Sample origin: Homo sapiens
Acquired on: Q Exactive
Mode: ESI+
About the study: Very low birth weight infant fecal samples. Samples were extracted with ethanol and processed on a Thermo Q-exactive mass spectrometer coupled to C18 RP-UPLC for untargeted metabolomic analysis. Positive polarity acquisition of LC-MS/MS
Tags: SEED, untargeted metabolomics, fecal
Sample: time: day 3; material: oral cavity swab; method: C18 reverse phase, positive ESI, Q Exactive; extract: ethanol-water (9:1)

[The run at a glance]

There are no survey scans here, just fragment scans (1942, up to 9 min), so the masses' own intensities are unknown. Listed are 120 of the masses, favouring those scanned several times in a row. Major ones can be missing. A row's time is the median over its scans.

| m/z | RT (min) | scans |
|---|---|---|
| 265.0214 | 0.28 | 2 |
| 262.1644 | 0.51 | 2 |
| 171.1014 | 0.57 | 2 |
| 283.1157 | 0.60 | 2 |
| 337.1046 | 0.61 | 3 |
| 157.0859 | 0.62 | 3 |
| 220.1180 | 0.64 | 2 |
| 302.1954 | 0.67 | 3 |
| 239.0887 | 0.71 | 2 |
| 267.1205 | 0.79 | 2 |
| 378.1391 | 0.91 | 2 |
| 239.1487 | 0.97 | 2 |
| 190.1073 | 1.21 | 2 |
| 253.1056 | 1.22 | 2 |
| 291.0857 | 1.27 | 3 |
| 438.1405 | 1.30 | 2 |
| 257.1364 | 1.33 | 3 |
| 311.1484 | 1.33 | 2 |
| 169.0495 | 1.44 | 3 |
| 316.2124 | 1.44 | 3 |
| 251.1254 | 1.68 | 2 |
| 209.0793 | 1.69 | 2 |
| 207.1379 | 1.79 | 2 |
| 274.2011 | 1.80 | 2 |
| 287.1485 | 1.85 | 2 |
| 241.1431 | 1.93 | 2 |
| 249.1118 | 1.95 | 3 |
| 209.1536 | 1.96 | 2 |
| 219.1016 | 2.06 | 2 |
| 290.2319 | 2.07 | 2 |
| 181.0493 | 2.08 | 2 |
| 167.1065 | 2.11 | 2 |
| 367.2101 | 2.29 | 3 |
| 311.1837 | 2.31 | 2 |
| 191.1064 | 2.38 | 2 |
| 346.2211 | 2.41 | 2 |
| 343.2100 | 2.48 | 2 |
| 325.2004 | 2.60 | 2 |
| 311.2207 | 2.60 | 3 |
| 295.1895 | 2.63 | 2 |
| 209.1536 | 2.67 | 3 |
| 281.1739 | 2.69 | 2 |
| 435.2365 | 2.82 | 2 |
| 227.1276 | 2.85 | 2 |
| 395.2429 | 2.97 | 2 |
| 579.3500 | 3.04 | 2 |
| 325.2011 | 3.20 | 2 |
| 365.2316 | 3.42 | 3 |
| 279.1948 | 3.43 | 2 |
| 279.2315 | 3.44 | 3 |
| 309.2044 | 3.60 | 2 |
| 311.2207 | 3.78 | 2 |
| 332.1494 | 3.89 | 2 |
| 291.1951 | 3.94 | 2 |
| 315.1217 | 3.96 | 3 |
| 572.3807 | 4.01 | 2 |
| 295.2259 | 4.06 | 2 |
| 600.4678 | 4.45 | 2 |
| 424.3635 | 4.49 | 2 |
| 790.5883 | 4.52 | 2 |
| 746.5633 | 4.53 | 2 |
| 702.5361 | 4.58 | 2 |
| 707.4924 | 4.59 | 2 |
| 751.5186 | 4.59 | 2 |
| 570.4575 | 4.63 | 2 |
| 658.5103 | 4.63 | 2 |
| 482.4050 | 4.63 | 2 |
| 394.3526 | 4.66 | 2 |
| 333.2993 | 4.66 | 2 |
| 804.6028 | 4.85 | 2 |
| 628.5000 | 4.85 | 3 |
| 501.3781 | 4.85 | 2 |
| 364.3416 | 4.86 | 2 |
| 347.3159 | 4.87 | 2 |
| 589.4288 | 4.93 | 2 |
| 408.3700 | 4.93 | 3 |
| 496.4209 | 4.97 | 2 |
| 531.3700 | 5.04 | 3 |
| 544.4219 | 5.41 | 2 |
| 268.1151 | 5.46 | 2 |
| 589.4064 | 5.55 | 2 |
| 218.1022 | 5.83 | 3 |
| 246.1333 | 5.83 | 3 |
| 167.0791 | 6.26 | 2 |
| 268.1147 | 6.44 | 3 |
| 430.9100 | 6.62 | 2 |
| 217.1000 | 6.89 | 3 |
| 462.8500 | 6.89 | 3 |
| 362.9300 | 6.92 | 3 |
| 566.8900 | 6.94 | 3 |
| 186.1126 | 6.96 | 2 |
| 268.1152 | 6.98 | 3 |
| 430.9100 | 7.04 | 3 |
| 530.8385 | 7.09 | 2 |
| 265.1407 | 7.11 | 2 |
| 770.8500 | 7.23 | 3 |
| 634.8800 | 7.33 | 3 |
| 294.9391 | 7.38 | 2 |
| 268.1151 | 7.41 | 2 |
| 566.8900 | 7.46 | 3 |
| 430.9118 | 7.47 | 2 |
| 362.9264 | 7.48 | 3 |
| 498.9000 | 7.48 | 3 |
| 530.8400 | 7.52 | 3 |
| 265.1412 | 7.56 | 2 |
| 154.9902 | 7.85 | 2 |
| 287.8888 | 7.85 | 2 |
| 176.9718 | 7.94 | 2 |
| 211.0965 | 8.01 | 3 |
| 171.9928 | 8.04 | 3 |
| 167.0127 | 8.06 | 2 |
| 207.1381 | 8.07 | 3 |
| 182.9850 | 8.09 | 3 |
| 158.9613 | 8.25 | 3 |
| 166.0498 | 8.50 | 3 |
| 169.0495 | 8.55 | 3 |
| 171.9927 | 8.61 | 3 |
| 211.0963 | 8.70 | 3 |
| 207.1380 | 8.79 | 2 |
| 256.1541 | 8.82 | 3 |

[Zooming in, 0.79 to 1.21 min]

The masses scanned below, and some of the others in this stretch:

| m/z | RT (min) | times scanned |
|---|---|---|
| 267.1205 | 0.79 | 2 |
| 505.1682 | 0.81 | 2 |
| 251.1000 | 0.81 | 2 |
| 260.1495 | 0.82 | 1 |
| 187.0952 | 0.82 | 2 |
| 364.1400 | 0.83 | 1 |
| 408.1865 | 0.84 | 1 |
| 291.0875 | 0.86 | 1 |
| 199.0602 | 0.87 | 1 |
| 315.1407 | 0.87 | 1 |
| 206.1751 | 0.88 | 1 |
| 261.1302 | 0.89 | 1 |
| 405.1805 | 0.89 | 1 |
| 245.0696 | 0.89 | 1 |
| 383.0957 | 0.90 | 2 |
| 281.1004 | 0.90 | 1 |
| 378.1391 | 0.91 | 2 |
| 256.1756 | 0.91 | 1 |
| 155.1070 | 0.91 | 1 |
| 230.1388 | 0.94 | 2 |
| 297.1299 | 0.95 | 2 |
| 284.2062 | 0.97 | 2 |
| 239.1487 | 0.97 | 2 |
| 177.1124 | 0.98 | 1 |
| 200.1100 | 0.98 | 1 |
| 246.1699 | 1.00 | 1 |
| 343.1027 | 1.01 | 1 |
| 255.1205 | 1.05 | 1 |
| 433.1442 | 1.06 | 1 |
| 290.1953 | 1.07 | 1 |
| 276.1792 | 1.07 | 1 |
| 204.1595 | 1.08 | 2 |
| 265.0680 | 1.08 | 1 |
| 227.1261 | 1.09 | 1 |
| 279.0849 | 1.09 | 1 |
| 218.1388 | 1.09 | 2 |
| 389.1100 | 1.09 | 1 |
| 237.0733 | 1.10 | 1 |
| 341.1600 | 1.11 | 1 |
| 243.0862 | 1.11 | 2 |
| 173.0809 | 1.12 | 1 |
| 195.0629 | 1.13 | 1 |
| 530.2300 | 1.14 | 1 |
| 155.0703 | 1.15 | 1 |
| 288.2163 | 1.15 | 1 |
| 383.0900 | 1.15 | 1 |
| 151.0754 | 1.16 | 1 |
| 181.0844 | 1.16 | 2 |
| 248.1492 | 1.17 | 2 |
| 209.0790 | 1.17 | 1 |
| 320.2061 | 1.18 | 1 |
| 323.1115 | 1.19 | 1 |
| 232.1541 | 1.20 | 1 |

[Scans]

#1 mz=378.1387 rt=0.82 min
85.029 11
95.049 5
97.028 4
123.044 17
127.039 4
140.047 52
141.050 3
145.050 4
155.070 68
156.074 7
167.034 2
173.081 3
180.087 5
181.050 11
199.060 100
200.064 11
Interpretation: [M+NH4]+ of C15H20O10: Glucosyringic acid, COc1cc(C(=O)O)cc(OC)c1OC1OC(CO)C(O)C(O)C1O, or an isomer much like it. Class: Tannins.
Assigned peaks: 85.029 = C4H5O2+; 95.049 = C6H7O+; 97.028 = C5H5O2+; 123.044 = C7H7O2+; 127.039 = C6H7O3+; 140.047 = C7H8O3+•; 145.050 = C6H9O4+; 155.070 = C8H11O3+; 180.087 = C6H14NO5+ (loss of C9H10O5); 181.050 = C9H9O4+ (loss of C6H15NO6); 199.060 = C9H11O5+ (loss of C6H13NO5)
Chance of each structure for C15H20O10 [M+NH4]+: 40% Glucosyringic acid, COc1cc(C(=O)O)cc(OC)c1OC1OC(CO)C(O)C(O)C1O; 12% Benzoic acid + 1O, 2MeO, O-Hex, COc1cc(C(=O)OC2OC(CO)C(O)C(O)C2O)cc(OC)c1O; 48% something else

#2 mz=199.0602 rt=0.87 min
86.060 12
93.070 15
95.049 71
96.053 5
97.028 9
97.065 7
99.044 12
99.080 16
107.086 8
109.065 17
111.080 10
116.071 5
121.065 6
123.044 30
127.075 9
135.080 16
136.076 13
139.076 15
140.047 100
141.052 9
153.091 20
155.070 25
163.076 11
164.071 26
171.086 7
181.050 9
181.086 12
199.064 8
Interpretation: Composition C9H11O5+; not identified further. A better scan would help confirm this.
Assigned peaks: 93.070 = C7H9+ (loss of C2H2O5); 95.049 = C6H7O+ (loss of C3H4O4); 97.028 = C5H5O2+ (loss of C4H6O3); 97.065 = C6H9O+ (loss of C3H2O4); 99.044 = C5H7O2+ (loss of C4H4O3); 99.080 = C6H11O+ (loss of C3O4); 109.065 = C7H9O+ (loss of C2H2O4); 111.080 = C7H11O+ (loss of C2O4); 121.065 = C8H9O+ (loss of CH2O4); 123.044 = C7H7O2+ (loss of C2H4O3); 127.075 = C7H11O2+ (loss of C2O3); 140.047 = C7H8O3+•; 155.070 = C8H11O3+ (loss of CO2); 181.050 = C9H9O4+ (loss of H2O)

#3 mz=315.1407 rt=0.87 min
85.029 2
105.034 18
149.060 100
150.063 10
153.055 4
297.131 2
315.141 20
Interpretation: Candidate ion formulas, none certain: C19H23O2S+ 0.23; C13H24NaO7+ 0.20.

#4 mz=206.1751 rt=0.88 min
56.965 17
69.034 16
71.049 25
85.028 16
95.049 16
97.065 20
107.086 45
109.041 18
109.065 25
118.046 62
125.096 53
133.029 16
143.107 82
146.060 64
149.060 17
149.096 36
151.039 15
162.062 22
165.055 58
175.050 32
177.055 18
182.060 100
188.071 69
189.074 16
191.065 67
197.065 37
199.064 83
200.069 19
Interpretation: Ion C10H24NO3+, likely [M+NH4]+ of C10H20O3; structure open. Some main peaks are unassigned, so the spectrum may be mixed.

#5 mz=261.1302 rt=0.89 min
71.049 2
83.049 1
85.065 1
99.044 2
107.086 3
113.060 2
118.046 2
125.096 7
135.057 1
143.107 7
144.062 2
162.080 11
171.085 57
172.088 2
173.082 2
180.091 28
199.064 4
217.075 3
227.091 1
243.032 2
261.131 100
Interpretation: Composition C10H22NaO6+; not identified further. Another ion of the same compound would help confirm this.

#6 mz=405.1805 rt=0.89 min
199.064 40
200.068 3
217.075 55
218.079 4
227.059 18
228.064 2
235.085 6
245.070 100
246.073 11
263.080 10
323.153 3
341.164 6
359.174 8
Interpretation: Candidate ion formulas, none certain: C16H29N4O6S+ 0.23.

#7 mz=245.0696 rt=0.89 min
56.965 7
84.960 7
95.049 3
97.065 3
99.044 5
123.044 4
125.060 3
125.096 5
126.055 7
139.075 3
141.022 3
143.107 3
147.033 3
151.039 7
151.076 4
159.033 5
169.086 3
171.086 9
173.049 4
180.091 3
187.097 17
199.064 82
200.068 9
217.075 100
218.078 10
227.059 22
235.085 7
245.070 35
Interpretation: Reads as metal adduct ion.

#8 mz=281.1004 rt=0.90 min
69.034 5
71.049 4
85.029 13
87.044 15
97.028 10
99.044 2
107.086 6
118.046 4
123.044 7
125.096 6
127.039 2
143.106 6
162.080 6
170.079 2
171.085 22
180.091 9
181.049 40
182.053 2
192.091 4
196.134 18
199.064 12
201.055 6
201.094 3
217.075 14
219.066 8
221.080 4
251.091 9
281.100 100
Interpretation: Ion formula probably C12H18NaO6+. A better scan would help confirm this.
Assigned peaks: 69.034 = C4H5O+; 71.049 = C4H7O+; 85.029 = C4H5O2+ (loss of C8H13NaO4); 87.044 = C4H7O2+ (loss of C8H11NaO4); 97.028 = C5H5O2+ (loss of C7H13NaO4); 99.044 = C5H7O2+ (loss of C7H11NaO4); 107.086 = C8H11+ (loss of C4H7NaO6); 123.044 = C7H7O2+ (loss of C5H11NaO4); 127.039 = C6H7O3+ (loss of C6H11NaO3); 143.106 = C8H15O2+ (loss of C4H3NaO4); 181.049 = C9H9O4+; 221.080 = C12H13O4+; 281.100 = C12H18NaO6+ precursor

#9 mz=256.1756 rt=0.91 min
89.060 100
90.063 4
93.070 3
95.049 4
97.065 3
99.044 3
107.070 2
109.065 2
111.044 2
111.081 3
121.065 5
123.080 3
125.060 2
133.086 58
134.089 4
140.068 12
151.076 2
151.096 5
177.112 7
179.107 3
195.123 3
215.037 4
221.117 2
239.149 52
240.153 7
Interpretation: Likely pentaethylene glycol, OCCOCCOCCOCCOCCO (C10H22O6, [M+NH4]+). Class: Organooxygen compounds.
Assigned peaks: 89.060 = C4H9O2+ (piece *CCOCCO); 95.049 = C6H7O+; 121.065 = C8H9O+; 133.086 = C6H13O3+ (piece *CCOCCOCCO); 151.096 = C6H15O4+ (piece *OCCOCCOCCO); 177.112 = C8H17O4+ (piece *CCOCCOCCOCCO); 239.149 = C10H23O6+ (loss of NH3)
Chance of each structure for C10H22O6 [M+NH4]+: 80% pentaethylene glycol, OCCOCCOCCOCCOCCO; 20% something else

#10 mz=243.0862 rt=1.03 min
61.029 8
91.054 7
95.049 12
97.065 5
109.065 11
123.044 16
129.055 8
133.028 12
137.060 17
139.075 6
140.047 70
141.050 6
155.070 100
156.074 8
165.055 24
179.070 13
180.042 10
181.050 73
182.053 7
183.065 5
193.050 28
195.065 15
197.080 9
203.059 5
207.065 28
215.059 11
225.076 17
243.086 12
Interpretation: Ion C11H15O6+, likely [M+H]+ of C11H14O6; structure open. Class: Organooxygen compounds.
Assigned peaks: 61.029 = C2H5O2+ (loss of C9H10O4); 91.054 = C7H7+ (loss of C4H8O6); 95.049 = C6H7O+ (loss of C5H8O5); 97.065 = C6H9O+ (loss of C5H6O5); 109.065 = C7H9O+ (loss of C4H6O5); 123.044 = C7H7O2+ (loss of C4H8O4); 129.055 = C6H9O3+ (loss of C5H6O3); 133.028 = C8H5O2+; 137.060 = C8H9O2+ (loss of C3H6O4); 139.075 = C8H11O2+ (loss of C3H4O4); 140.047 = C7H8O3+•; 155.070 = C8H11O3+ (loss of C3H4O3); 165.055 = C9H9O3+ (loss of C2H6O3); 179.070 = C10H11O3+ (loss of CH2O2 + H2O); 180.042 = C9H8O4+•; 181.050 = C9H9O4+ (loss of C2H6O2); 183.065 = C9H11O4+ (loss of C2H4O2); 193.050 = C10H9O4+; 195.065 = C10H11O4+ (loss of CH4O2); 197.080 = C10H13O4+ (loss of CH2O2); 207.065 = C11H11O4+ (loss of 2 H2O); 225.076 = C11H13O5+ (loss of H2O); 243.086 = C11H15O6+ precursor
Chance of each structure for C11H14O6 [M+H]+: 48% 2,3-dihydroxy-1-(4-hydroxy-3,5-dimethoxyphenyl)propan-1-one, COc1cc(C(=O)C(O)CO)cc(OC)c1O; 4% methyl 2-hydroxy-2-(4-hydroxy-3,5-dimethoxyphenyl)acetate, COC(=O)C(O)c1cc(OC)c(O)c(OC)c1; 48% something else

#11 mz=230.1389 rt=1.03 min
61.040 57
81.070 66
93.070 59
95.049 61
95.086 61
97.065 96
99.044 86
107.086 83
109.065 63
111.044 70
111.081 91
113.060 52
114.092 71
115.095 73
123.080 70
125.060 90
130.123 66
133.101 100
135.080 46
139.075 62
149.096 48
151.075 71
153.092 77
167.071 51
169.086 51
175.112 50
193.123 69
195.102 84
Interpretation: Composition C11H20NO4+; not identified further.
Assigned peaks: 81.070 = C6H9+ (loss of C5H11NO4); 93.070 = C7H9+ (loss of C4H11NO4); 95.049 = C6H7O+ (loss of C5H13NO3); 95.086 = C7H11+ (loss of C4H9NO4); 97.065 = C6H9O+ (loss of C5H11NO3); 99.044 = C5H7O2+ (loss of C6H13NO2); 107.086 = C8H11+ (loss of C3H9NO4); 109.065 = C7H9O+ (loss of C4H11NO3); 111.044 = C6H7O2+ (loss of C5H13NO2); 111.081 = C7H11O+ (loss of C4H9NO3); 113.060 = C6H9O2+ (loss of C5H11NO2); 125.060 = C7H9O2+ (loss of C4H11NO2); 133.101 = C10H13+; 139.075 = C8H11O2+ (loss of C3H9NO2); 149.096 = C10H13O+; 151.075 = C9H11O2+; 153.092 = C9H13O2+ (loss of C2H7NO2); 167.071 = C9H11O3+; 169.086 = C9H13O3+ (loss of C2H7NO); 195.102 = C11H15O3+ (loss of H2O + NH3)

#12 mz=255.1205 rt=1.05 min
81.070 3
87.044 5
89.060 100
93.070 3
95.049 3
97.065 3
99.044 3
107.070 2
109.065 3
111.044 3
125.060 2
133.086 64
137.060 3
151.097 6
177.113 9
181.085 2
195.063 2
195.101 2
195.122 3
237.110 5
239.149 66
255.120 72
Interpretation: Ion C11H20NaO5+, likely [M+Na]+ of C11H20O5; structure open. A better scan would help confirm this.
Assigned peaks: 87.044 = C4H7O2+ (loss of C7H13NaO3); 89.060 = C4H9O2+ (loss of C7H11NaO3); 133.086 = C6H13O3+ (loss of C5H7NaO2); 151.097 = C6H15O4+ (loss of C5H5NaO); 177.113 = C8H17O4+ (loss of C3H3NaO); 237.110 = C11H18NaO4+ (loss of H2O); 255.120 = C11H20NaO5+ precursor

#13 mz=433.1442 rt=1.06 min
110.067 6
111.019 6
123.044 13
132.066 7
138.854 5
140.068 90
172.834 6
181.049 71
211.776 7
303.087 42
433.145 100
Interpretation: Small ions: 132.066 C5H10NO3+, 111.019 C4H3N2O2+. Candidate ion formulas, none certain: C16H22N6NaO7+ 0.09.

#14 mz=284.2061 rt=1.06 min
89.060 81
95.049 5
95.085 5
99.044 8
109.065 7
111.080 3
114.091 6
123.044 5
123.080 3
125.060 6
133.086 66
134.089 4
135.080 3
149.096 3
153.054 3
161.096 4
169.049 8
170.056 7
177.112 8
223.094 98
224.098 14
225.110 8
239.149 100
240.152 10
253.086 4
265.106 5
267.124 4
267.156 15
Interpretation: Ion C12H30NO6+, likely [M+NH4]+ of C12H26O6; structure open. A better scan would help confirm this.
Assigned peaks: 89.060 = C4H9O2+; 95.049 = C6H7O+; 95.085 = C7H11+; 99.044 = C5H7O2+; 109.065 = C7H9O+; 123.044 = C7H7O2+; 125.060 = C7H9O2+; 133.086 = C6H13O3+; 239.149 = C10H23O6+ (loss of C2H7N)
Chance of each structure for C12H26O6 [M+NH4]+: 49% 3,6,9,12,15-Pentaoxaheptadecan-1-ol, CCOCCOCCOCCOCCOCCO; 51% something else

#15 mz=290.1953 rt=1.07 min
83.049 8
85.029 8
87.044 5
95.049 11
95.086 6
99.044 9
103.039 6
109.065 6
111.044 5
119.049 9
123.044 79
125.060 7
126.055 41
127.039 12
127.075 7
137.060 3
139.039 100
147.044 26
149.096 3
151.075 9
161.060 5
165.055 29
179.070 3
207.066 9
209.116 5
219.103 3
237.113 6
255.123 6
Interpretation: Ion formula probably C14H28NO5+. A better scan would help confirm this.
Assigned peaks: 83.049 = C5H7O+; 85.029 = C4H5O2+; 87.044 = C4H7O2+; 95.049 = C6H7O+; 95.086 = C7H11+ (loss of C7H17NO5); 99.044 = C5H7O2+ (loss of C9H21NO3); 103.039 = C4H7O3+ (loss of C10H21NO2); 109.065 = C7H9O+; 111.044 = C6H7O2+; 119.049 = C8H7O+; 123.044 = C7H7O2+; 125.060 = C7H9O2+; 126.055 = C6H8NO2+; 127.039 = C6H7O3+; 127.075 = C7H11O2+ (loss of C7H17NO3); 139.039 = C7H7O3+; 147.044 = C9H7O2+; 151.075 = C9H11O2+; 209.116 = C12H17O3+

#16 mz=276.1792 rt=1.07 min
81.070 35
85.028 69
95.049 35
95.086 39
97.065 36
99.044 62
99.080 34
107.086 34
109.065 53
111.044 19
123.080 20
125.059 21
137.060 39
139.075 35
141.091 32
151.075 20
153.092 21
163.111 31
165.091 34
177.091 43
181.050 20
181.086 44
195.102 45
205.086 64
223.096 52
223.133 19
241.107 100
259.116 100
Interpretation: Composition C13H26NO5+; not identified further. Another ion of the same compound would help confirm this.
Assigned peaks: 81.070 = C6H9+ (loss of C7H17NO5); 85.028 = C4H5O2+ (loss of C9H21NO3); 95.049 = C6H7O+; 95.086 = C7H11+ (loss of C6H15NO5); 97.065 = C6H9O+ (loss of C7H17NO4); 99.044 = C5H7O2+ (loss of C8H19NO3); 99.080 = C6H11O+ (loss of C7H15NO4); 107.086 = C8H11+; 109.065 = C7H9O+; 111.044 = C6H7O2+; 125.059 = C7H9O2+; 137.060 = C8H9O2+; 139.075 = C8H11O2+; 141.091 = C8H13O2+ (loss of C5H13NO3); 151.075 = C9H11O2+; 163.111 = C11H15O+; 165.091 = C10H13O2+; 177.091 = C11H13O2+; 181.086 = C10H13O3+; 195.102 = C11H15O3+; 223.133 = C13H19O3+ (loss of 2 H2O + NH3)

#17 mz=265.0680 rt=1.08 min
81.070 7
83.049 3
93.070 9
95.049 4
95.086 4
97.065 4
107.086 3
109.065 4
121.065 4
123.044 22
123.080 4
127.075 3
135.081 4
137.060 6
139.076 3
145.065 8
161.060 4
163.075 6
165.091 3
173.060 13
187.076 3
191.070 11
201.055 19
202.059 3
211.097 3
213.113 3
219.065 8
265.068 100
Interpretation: Elutes with scan 10, and together they fit one molecule, C11H14O6, as [M+H]+ there and [M+Na]+ here. So this ion is probably C11H14NaO6+.
Assigned peaks: 81.070 = C6H9+ (loss of C5H5NaO6); 83.049 = C5H7O+ (loss of C6H7NaO5); 93.070 = C7H9+ (loss of C4H5NaO6); 95.049 = C6H7O+ (loss of C5H7NaO5); 95.086 = C7H11+ (loss of C4H3NaO6); 97.065 = C6H9O+ (loss of C5H5NaO5); 107.086 = C8H11+ (loss of C3H3NaO6); 109.065 = C7H9O+ (loss of C4H5NaO5); 121.065 = C8H9O+ (loss of C3H5NaO5); 123.044 = C7H7O2+ (loss of C4H7NaO4); 127.075 = C7H11O2+ (loss of C4H3NaO4); 137.060 = C8H9O2+ (loss of C3H5NaO4); 139.076 = C8H11O2+ (loss of C3H3NaO4); 145.065 = C10H9O+; 161.060 = C10H9O2+; 163.075 = C10H11O2+ (loss of CH3NaO4); 173.060 = C11H9O2+; 191.070 = C11H11O3+; 265.068 = C11H14NaO6+ precursor

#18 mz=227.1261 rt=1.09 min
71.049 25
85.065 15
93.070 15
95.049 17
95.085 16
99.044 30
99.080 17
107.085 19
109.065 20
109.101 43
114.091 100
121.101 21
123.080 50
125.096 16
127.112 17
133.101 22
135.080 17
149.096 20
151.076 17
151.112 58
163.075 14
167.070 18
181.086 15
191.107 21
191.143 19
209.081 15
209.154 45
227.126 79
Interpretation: Small ions: 151.112 C10H15O+, 149.096 C10H13O+, 133.101 C10H13+, 127.112 C8H15O+, 109.101 C8H13+, 109.065 C7H9O+, 107.085 C8H11+, 99.080 C6H11O+, 99.044 C5H7O2+, 95.085 C7H11+, 93.070 C7H9+, 85.065 C5H9O+, 71.049 C4H7O+.

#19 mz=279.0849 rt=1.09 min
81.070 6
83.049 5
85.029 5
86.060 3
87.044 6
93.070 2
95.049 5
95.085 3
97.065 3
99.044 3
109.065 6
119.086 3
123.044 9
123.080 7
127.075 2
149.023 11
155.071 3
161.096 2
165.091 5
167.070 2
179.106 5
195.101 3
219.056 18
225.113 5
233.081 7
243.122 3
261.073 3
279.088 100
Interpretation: Small ions: 155.071 C8H11O3+, 123.044 C7H7O2+, 119.086 C9H11+, 109.065 C7H9O+, 99.044 C5H7O2+, 95.085 C7H11+, 95.049 C6H7O+, 93.070 C7H9+, 87.044 C4H7O2+, 86.060 C4H8NO+, 85.029 C4H5O2+, 83.049 C5H7O+, 81.070 C6H9+.

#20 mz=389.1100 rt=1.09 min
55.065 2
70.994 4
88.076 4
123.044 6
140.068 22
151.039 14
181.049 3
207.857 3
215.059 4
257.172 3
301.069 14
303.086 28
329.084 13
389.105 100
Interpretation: Small ions: 123.044 C7H7O2+, 88.076 C4H10NO+.

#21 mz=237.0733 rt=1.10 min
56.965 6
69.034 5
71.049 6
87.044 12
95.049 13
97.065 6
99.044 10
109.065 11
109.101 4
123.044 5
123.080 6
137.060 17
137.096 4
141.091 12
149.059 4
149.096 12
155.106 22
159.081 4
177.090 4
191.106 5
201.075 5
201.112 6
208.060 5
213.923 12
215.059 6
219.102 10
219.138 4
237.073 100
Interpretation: Ion C10H14NaO5+, likely [M+Na]+ of C10H14O5; structure open.
Assigned peaks: 69.034 = C4H5O+ (loss of C6H9NaO4); 71.049 = C4H7O+ (loss of C6H7NaO4); 87.044 = C4H7O2+ (loss of C6H7NaO3); 95.049 = C6H7O+ (loss of C4H7NaO4); 97.065 = C6H9O+ (loss of C4H5NaO4); 99.044 = C5H7O2+ (loss of C5H7NaO3); 109.065 = C7H9O+ (loss of C3H5NaO4); 109.101 = C8H13+ (loss of C2HNaO5); 123.044 = C7H7O2+ (loss of C3H7NaO3); 137.060 = C8H9O2+ (loss of C2H5NaO3); 141.091 = C8H13O2+ (loss of C2HNaO3); 149.059 = C9H9O2+; 201.075 = C9H13O5+ (loss of CHNa); 237.073 = C10H14NaO5+ precursor

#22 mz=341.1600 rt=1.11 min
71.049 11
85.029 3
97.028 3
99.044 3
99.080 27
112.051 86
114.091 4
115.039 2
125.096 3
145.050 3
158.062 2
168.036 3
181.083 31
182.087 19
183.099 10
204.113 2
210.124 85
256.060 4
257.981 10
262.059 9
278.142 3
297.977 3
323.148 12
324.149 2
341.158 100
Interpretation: Small ions: 112.051 C4H6N3O+, 99.080 C6H11O+, 71.049 C4H7O+.

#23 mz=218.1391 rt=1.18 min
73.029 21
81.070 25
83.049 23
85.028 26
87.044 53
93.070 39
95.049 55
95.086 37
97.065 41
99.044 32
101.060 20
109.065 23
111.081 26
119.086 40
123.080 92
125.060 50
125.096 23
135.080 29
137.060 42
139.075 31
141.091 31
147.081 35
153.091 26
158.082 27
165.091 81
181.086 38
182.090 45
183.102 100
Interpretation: Composition C10H20NO4+; not identified further.
Assigned peaks: 73.029 = C3H5O2+ (loss of C7H15NO2); 81.070 = C6H9+ (loss of C4H11NO4); 83.049 = C5H7O+ (loss of C5H13NO3); 85.028 = C4H5O2+ (loss of C6H15NO2); 87.044 = C4H7O2+ (loss of C6H13NO2); 93.070 = C7H9+; 95.049 = C6H7O+; 95.086 = C7H11+ (loss of C3H9NO4); 97.065 = C6H9O+ (loss of C4H11NO3); 99.044 = C5H7O2+ (loss of C5H13NO2); 101.060 = C5H9O2+ (loss of C5H11NO2); 109.065 = C7H9O+; 111.081 = C7H11O+ (loss of C3H9NO3); 119.086 = C9H11+; 125.060 = C7H9O2+; 137.060 = C8H9O2+; 139.075 = C8H11O2+; 141.091 = C8H13O2+ (loss of C2H7NO2); 147.081 = C10H11O+; 153.091 = C9H13O2+; 158.082 = C7H12NO3+ (loss of C3H8O); 165.091 = C10H13O2+ (loss of 2 H2O + NH3); 183.102 = C10H15O3+ (loss of H2O + NH3)

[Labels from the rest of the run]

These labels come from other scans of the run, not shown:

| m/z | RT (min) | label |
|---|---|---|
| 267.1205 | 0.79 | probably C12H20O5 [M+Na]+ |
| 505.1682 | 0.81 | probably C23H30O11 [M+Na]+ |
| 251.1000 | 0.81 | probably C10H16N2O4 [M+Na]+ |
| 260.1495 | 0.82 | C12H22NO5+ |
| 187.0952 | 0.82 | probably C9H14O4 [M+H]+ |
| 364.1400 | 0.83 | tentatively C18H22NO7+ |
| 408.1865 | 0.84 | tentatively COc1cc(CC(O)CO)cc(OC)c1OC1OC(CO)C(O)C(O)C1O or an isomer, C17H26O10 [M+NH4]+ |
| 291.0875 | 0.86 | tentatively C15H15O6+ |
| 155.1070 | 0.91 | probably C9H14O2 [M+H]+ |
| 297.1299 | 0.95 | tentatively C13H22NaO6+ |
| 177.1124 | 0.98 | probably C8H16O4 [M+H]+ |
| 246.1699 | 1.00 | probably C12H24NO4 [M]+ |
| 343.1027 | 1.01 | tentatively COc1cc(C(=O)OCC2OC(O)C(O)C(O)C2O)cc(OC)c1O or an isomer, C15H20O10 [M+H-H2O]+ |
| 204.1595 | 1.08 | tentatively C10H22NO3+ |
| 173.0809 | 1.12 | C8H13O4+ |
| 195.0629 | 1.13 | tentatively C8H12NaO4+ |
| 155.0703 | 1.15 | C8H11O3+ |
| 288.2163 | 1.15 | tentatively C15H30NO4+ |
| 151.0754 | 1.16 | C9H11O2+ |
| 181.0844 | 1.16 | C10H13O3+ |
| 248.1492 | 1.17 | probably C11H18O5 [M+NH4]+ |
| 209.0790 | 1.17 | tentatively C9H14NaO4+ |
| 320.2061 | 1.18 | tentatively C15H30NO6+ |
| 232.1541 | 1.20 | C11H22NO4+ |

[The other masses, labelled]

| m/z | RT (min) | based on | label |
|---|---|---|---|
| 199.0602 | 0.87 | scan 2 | probably C9H11O5+ |
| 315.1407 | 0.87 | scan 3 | unlabelled |
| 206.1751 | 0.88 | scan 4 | probably C10H20O3 [M+NH4]+ (the spectrum may be mixed) |
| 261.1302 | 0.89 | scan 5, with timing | probably [M+Na]+ of the molecule that gives 256.1756 (likely pentaethylene glycol), usually a lab contaminant |
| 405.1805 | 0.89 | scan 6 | unlabelled |
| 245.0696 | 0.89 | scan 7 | probably a metal adduct ion |
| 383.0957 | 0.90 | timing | probably [M+Na]+ of the molecule that gives 378.1391 (Glucosyringic acid or an isomer) |
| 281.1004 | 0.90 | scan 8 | tentatively C12H18NaO6+ |
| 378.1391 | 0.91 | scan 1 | Glucosyringic acid or an isomer, C15H20O10 [M+NH4]+ |
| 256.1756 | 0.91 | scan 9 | likely pentaethylene glycol, C10H22O6 [M+NH4]+, usually a lab contaminant |
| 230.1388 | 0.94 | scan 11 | C11H20NO4+ |
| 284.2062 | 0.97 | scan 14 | probably C12H26O6 [M+NH4]+ |
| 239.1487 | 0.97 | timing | probably [M+H]+ of the molecule that gives 256.1756 (likely pentaethylene glycol), usually a lab contaminant |
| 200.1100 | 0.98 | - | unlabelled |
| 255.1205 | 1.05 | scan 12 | probably C11H20O5 [M+Na]+ |
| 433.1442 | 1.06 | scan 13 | unlabelled |
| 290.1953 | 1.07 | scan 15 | tentatively C14H28NO5+ |
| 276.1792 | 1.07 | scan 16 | probably C13H26NO5+ |
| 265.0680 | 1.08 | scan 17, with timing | probably [M+Na]+ of the molecule that gives 243.0862 (C11H14O6) |
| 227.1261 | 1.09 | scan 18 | unlabelled |
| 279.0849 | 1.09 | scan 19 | unlabelled |
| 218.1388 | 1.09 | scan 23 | C10H20NO4+ |
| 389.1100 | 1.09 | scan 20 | unlabelled |
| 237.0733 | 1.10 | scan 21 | probably C10H14O5 [M+Na]+ |
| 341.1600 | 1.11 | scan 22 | unlabelled |
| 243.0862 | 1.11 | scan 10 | probably C11H14O6 [M+H]+ |
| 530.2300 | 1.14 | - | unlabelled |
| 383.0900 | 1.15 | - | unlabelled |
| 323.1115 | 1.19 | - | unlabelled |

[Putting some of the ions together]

- At 0.91 min, 2 masses probably come from one molecule, Glucosyringic acid or an isomer (C15H20O10): 378.1391 [M+NH4]+ and 383.0957 [M+Na]+.
- At 0.91 min, 3 masses probably come from one molecule, likely pentaethylene glycol (C10H22O6), usually a lab contaminant: 256.1756 [M+NH4]+, 239.1487 [M+H]+ and 261.1302 [M+Na]+.
- At 1.11 min, 2 masses probably come from one molecule, C11H14O6: 243.0862 [M+H]+ and 265.0680 [M+Na]+.